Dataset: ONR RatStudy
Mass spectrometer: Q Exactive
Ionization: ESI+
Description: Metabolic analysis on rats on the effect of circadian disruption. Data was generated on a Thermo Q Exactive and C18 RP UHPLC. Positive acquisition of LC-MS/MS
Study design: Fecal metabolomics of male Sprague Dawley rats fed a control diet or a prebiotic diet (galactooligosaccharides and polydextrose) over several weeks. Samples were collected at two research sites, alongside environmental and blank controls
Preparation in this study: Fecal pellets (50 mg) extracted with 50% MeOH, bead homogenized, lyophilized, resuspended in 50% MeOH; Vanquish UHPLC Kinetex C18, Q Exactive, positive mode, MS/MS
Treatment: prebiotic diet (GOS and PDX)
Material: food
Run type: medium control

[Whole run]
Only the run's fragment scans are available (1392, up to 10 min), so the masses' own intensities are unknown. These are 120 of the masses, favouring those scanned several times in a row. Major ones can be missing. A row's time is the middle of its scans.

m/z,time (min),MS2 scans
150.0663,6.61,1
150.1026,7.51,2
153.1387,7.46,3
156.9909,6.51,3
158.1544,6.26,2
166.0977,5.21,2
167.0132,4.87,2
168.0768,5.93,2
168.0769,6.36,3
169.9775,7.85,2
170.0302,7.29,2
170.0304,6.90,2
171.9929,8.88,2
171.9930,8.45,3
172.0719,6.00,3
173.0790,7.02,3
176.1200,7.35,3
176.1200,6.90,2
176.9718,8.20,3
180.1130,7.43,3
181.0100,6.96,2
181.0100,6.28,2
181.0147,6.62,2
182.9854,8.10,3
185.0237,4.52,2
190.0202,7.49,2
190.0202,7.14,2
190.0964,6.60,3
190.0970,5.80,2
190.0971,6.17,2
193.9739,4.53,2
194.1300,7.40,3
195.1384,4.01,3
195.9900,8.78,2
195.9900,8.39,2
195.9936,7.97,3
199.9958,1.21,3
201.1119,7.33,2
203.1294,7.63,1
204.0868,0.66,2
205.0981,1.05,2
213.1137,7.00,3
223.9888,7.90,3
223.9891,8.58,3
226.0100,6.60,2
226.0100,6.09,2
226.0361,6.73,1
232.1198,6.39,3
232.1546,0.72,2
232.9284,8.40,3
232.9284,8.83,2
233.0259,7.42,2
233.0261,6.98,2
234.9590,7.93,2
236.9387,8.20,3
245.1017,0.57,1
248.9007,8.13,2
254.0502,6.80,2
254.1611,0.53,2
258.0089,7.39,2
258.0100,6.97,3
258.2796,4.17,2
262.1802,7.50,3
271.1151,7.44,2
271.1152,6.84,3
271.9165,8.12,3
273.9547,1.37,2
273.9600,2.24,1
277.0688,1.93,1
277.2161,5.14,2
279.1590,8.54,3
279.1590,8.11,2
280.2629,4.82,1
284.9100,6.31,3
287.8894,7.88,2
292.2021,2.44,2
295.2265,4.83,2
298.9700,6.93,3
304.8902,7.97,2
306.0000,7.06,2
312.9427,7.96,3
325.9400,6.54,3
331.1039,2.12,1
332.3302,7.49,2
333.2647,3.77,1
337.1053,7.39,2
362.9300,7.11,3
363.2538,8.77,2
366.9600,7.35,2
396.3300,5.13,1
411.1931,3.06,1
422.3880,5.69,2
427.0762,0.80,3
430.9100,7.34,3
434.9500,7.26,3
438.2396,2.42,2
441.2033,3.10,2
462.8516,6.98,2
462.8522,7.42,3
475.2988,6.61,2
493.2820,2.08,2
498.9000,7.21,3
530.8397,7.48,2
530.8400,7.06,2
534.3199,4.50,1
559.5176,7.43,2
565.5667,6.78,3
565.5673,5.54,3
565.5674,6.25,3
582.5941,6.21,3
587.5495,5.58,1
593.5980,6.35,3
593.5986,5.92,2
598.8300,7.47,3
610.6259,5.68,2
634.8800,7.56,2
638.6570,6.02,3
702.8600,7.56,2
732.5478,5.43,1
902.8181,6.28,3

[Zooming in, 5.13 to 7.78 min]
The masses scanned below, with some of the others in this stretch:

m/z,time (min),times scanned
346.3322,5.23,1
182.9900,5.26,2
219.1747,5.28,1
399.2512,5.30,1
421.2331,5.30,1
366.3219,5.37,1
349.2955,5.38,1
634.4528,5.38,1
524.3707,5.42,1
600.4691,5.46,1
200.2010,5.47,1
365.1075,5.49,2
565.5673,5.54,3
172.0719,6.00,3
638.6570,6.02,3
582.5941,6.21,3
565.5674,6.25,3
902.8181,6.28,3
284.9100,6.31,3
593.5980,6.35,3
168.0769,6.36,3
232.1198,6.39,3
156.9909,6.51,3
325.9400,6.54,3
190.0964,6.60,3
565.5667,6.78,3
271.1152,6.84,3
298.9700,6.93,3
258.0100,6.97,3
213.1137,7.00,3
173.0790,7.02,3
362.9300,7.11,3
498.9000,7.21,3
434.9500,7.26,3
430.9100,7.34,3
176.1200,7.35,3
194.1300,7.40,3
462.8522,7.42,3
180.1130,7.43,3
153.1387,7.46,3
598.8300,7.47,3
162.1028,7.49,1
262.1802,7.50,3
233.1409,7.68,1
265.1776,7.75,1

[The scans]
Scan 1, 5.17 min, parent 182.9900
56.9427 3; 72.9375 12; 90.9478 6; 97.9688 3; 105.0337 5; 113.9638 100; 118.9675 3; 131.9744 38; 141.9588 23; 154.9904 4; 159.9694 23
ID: Likely inorganic or metal-containing ion. (p = 0.80)

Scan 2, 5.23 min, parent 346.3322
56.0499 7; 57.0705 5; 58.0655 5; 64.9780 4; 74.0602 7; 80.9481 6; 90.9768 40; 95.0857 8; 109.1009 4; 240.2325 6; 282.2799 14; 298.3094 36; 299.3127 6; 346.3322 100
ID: Low-mass fragments fit 109.1009 C8H13+, 95.0857 C7H11+, 74.0602 C3H8NO+, 58.0655 C3H8N+, 57.0705 C4H9+, 56.0499 C3H6N+.

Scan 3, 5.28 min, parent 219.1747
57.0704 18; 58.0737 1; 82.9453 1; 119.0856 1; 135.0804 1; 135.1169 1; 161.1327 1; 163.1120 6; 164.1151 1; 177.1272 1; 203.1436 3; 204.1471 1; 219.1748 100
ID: Likely formula C15H22O ([M+H]+, ion C15H23O+). (p = 0.94).
Peaks: 57.0704 C4H9+ | 119.0856 C9H11+ | 135.0804 C9H11O+ | 161.1327 C12H17+ | 163.1120 C11H15O+ | 203.1436 C14H19O+ | 219.1748 C15H23O+ precursor
Possible structures (probability): 3,5-Di-tert-butylbenzaldehyde, CC(C)(C)c1cc(C=O)cc(C(C)(C)C)c1 as [M+H]+: 0.35 | 3,5-Di-tert-butyl-4-hydroxybenzyl alcohol, CC(C)(C)c1cc(CO)cc(C(C)(C)C)c1O as [M+H-H2O]+: 0.08 | something else: 0.57

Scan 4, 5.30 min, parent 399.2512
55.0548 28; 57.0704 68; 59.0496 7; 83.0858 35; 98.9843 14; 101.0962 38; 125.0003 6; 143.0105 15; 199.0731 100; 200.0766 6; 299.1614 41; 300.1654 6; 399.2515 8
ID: Ion formula C18H40O7P+; adduct and structure open. (p = 1.00). Class: Organic phosphoric acids and derivatives.
Peaks: 55.0548 C4H7+ | 57.0704 C4H9+ | 59.0496 C3H7O+ | 83.0858 C6H11+ | 98.9843 H4O4P+ | 101.0962 C6H13O+ | 125.0003 C2H6O4P+ | 143.0105 C2H8O5P+ | 199.0731 C6H16O5P+ | 299.1614 C12H28O6P+ | 399.2515 C18H40O7P+ precursor

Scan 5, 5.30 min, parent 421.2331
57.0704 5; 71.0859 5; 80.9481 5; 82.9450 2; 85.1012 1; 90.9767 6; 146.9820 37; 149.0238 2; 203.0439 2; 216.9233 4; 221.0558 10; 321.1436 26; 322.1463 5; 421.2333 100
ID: Likely formula C18H39O7P ([M+Na]+, ion C18H39NaO7P+). (p = 0.95). Class: Organic phosphoric acids and derivatives.
Peaks: 57.0704 C4H9+ | 71.0859 C5H11+ | 146.9820 C2H5NaO4P+ | 203.0439 C6H13NaO4P+ | 221.0558 C6H15NaO5P+ | 321.1436 C12H27NaO6P+ | 421.2333 C18H39NaO7P+ precursor
Possible structures for C18H39O7P [M+Na]+ (probability): Tri(butoxyethyl)phosphate, CCCCOCCOP(=O)(OCCOCCCC)OCCOCCCC: 0.16 | something else: 0.84

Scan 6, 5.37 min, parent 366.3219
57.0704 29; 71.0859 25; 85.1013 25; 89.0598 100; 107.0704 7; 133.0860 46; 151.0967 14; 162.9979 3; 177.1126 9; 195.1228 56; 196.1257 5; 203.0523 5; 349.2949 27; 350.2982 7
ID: Likely formula C19H40O5 ([M+NH4]+, ion C19H44NO5+). (p = 0.97).
Peaks: 57.0704 C4H9+ | 71.0859 C5H11+ | 85.1013 C6H13+ | 107.0704 C4H11O3+ | 151.0967 C6H15O4+ | 195.1228 C8H19O5+ | 349.2949 C19H41O5+
Possible structures for C19H40O5 [M+NH4]+ (probability): 2-[2-[2-(2-undecoxyethoxy)ethoxy]ethoxy]ethanol, CCCCCCCCCCCOCCOCCOCCOCCO: 0.49 | something else: 0.51

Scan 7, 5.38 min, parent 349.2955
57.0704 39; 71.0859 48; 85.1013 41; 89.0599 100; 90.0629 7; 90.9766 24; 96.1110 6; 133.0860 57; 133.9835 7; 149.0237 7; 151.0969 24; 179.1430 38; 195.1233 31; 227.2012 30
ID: Appears at about the same time as scan 6, and together they fit one molecule, C19H40O5, as [M+NH4]+ there and [M+H]+ here. [M+H]+ of C19H40O5; a weak lead is 2-[2-[2-(2-undecoxyethoxy)ethoxy]ethoxy]ethanol, CCCCCCCCCCCOCCOCCOCCOCCO or something close to it. (p = 0.69). Class: Organooxygen compounds.
Peaks: 57.0704 C4H9+ | 71.0859 C5H11+ | 85.1013 C6H13+ | 151.0969 C6H15O4+ | 179.1430 C12H19O+ | 195.1233 C8H19O5+

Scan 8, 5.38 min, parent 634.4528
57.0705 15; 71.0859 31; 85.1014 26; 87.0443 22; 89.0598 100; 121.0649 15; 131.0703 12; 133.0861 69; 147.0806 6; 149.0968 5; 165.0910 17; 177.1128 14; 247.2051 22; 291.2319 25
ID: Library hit: Nonoxynol-9; C33H60O10; [M+NH4]+; CCCCCCCCCc1ccc(OCCOCCOCCOCCOCCOCCOCCOCCOCCO)cc1. (Benzenoids > Phenol ethers).
Peaks: 57.0705 C4H9+ from *CCCC | 71.0859 C5H11+ from *CCCCC | 85.1014 C6H13+ from *CCCCCC | 87.0443 C4H7O2+ | 89.0598 C4H9O2+ from *CCOCCO | 121.0649 C8H9O+ | 131.0703 C6H11O3+ | 133.0861 C6H13O3+ from *CCOCCOCCO | 147.0806 C10H11O+ | 149.0968 C10H13O+ | 165.0910 C10H13O2+ | 177.1128 C8H17O4+ from *CCOCCOCCOCCO | 247.2051 C17H27O+ from *CCOc1ccc(CCCCCCCCC)cc1 | 291.2319 C19H31O2+ from *CCOCCOc1ccc(CCCCCCCCC)cc1

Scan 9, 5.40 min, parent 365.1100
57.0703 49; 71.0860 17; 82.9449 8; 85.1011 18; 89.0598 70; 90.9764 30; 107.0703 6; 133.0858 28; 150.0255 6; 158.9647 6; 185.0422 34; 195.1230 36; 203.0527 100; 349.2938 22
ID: Low-mass fragments fit 107.0703 C4H11O3+, 89.0598 C4H9O2+, 85.1011 C6H13+, 71.0860 C5H11+, 57.0703 C4H9+. Often a marker: 89.0598 (polyethylene glycol unit); isomers are possible. Candidate ion formulas, none certain: C15H17N4O7+, score 0.18.

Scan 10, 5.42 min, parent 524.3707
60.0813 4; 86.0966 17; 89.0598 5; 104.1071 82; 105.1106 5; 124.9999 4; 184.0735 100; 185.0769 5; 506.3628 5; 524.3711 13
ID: Lipid: LPC 18:0 (C26H54NO7P, [M+H]+). Branching and the place of the chain on the backbone are not determined.
Peaks: 60.0813 C3H10N+ | 86.0966 C5H12N+ | 104.1071 C5H14NO+ | 184.0735 C5H15NO4P+ | 506.3628 C26H53NO6P+ | 524.3711 C26H55NO7P+ precursor

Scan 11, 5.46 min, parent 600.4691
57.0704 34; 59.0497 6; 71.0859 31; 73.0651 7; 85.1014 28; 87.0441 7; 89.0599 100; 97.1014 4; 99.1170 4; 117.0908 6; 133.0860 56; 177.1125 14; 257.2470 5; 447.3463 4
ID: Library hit: Polidocanol; C30H62O10; [M+NH4]+; CCCCCCCCCCCCOCCOCCOCCOCCOCCOCCOCCOCCOCCO. Chain, branch and double-bond positions are not determined. (Organic oxygen compounds / Organooxygen compounds).
Peaks: 57.0704 C4H9+ | 71.0859 C5H11+ | 73.0651 C4H9O+ | 85.1014 C6H13+ | 87.0441 C4H7O2+ | 89.0599 C4H9O2+ | 97.1014 C7H13+ | 99.1170 C7H15+ | 117.0908 C6H13O2+ | 133.0860 C6H13O3+ | 177.1125 C8H17O4+ | 257.2470 C16H33O2+

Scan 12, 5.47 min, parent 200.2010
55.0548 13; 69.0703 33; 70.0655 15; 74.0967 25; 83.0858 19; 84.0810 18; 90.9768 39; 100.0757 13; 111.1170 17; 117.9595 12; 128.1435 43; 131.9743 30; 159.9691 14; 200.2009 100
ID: Likely formula C12H25NO ([M+H]+, ion C12H26NO+). (p = 0.93).
Peaks: 55.0548 C4H7+ | 69.0703 C5H9+ | 70.0655 C4H8N+ | 74.0967 C4H12N+ | 83.0858 C6H11+ | 84.0810 C5H10N+ | 100.0757 C5H10NO+ | 111.1170 C8H15+ | 128.1435 C8H18N+ | 200.2009 C12H26NO+ precursor

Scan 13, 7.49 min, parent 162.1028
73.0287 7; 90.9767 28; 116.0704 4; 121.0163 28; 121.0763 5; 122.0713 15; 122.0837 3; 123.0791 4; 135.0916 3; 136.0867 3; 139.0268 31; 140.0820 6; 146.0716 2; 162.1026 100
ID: Ion formula C9H12N3+; adduct and structure open. A better scan would help confirm this.

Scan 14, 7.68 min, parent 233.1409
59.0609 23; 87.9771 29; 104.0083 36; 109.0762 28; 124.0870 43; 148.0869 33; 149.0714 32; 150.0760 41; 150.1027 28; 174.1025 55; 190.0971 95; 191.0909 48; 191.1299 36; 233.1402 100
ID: Ion formula probably C12H17N4O+. This ion alone may not settle the call. (p = 0.58).
Peaks: 59.0609 C2H7N2+ | 109.0762 C6H9N2+ | 124.0870 C6H10N3+ | 148.0869 C8H10N3+ | 149.0714 C8H9N2O+ | 150.1027 C8H12N3+ | 174.1025 C10H12N3+ | 190.0971 C10H12N3O+ | 191.1299 C10H15N4+ | 233.1402 C12H17N4O+ precursor

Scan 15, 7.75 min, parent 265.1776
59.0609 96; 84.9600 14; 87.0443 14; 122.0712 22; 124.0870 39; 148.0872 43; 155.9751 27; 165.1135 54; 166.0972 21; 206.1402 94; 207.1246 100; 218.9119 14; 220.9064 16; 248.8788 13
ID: Low-mass fragments fit 166.0972 C8H12N3O+, 122.0712 C6H8N3+, 87.0443 C4H7O2+, 59.0609 C2H7N2+. Candidate ion formulas, none certain: C12H21N6O+, score 0.28.

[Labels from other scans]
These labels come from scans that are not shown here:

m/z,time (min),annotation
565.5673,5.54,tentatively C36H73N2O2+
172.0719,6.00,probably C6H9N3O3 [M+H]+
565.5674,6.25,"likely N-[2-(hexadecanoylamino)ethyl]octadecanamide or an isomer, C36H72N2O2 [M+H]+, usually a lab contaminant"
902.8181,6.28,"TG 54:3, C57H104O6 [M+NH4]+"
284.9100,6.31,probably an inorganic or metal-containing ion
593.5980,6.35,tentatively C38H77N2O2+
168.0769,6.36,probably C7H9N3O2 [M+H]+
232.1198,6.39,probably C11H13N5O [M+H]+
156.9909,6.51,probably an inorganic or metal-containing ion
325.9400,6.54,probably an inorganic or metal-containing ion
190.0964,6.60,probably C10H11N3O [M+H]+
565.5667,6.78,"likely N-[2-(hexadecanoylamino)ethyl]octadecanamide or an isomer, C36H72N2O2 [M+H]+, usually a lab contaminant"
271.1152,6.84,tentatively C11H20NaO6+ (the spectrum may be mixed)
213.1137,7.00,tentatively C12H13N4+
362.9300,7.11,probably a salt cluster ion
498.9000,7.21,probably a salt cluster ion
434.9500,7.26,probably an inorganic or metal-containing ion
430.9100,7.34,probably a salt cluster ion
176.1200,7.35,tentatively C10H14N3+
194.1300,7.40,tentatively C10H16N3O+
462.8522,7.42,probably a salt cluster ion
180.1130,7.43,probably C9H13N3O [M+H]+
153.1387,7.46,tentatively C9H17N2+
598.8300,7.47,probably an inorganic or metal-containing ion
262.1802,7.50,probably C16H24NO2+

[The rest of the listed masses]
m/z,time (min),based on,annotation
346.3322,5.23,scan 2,unlabelled
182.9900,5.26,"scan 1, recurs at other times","probably an inorganic or metal-containing ion (perhaps background, or a peak's tail)"
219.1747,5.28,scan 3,probably C15H22O [M+H]+
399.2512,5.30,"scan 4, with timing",probably [M+H]+ of the molecule that gives 421.2331 (C18H39O7P)
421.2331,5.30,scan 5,probably C18H39O7P [M+Na]+
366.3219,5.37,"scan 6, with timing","probably [M+NH4]+ of the molecule that gives 349.2955 (C19H40O5), usually a lab contaminant"
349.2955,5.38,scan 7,"tentatively 2-[2-[2-(2-undecoxyethoxy)ethoxy]ethoxy]ethanol or an isomer, C19H40O5 [M+H]+, usually a lab contaminant"
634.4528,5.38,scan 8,"putatively Nonoxynol-9, C33H60O10 [M+NH4]+, usually a lab contaminant"
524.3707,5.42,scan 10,"LPC 18:0, C26H54NO7P [M+H]+"
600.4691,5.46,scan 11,"putatively Polidocanol or an isomer, C30H62O10 [M+NH4]+, usually a lab contaminant"
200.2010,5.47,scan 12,probably C12H25NO [M+H]+
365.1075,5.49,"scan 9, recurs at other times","unlabelled (perhaps background, or a peak's tail)"
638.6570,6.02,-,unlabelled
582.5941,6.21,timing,"probably [M+NH4]+ of the molecule that gives 565.5674 (likely N-[2-(hexadecanoylamino)ethyl]octadecanamide or an isomer), usually a lab contaminant"
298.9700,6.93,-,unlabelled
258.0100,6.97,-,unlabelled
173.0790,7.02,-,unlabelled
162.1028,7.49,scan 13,probably C9H12N3+
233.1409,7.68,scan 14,tentatively C12H17N4O+
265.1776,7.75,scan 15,unlabelled

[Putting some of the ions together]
- At 5.30 min, 2 masses probably come from one molecule, C18H39O7P: 421.2331 [M+Na]+ and 399.2512 [M+H]+.
- At 5.38 min, 2 masses probably come from one molecule, tentatively 2-[2-[2-(2-undecoxyethoxy)ethoxy]ethoxy]ethanol or an isomer (C19H40O5), usually a lab contaminant: 349.2955 [M+H]+ and 366.3219 [M+NH4]+.
- At 6.25 min, 2 masses probably come from one molecule, likely N-[2-(hexadecanoylamino)ethyl]octadecanamide or an isomer (C36H72N2O2), usually a lab contaminant: 565.5674 [M+H]+ and 582.5941 [M+NH4]+.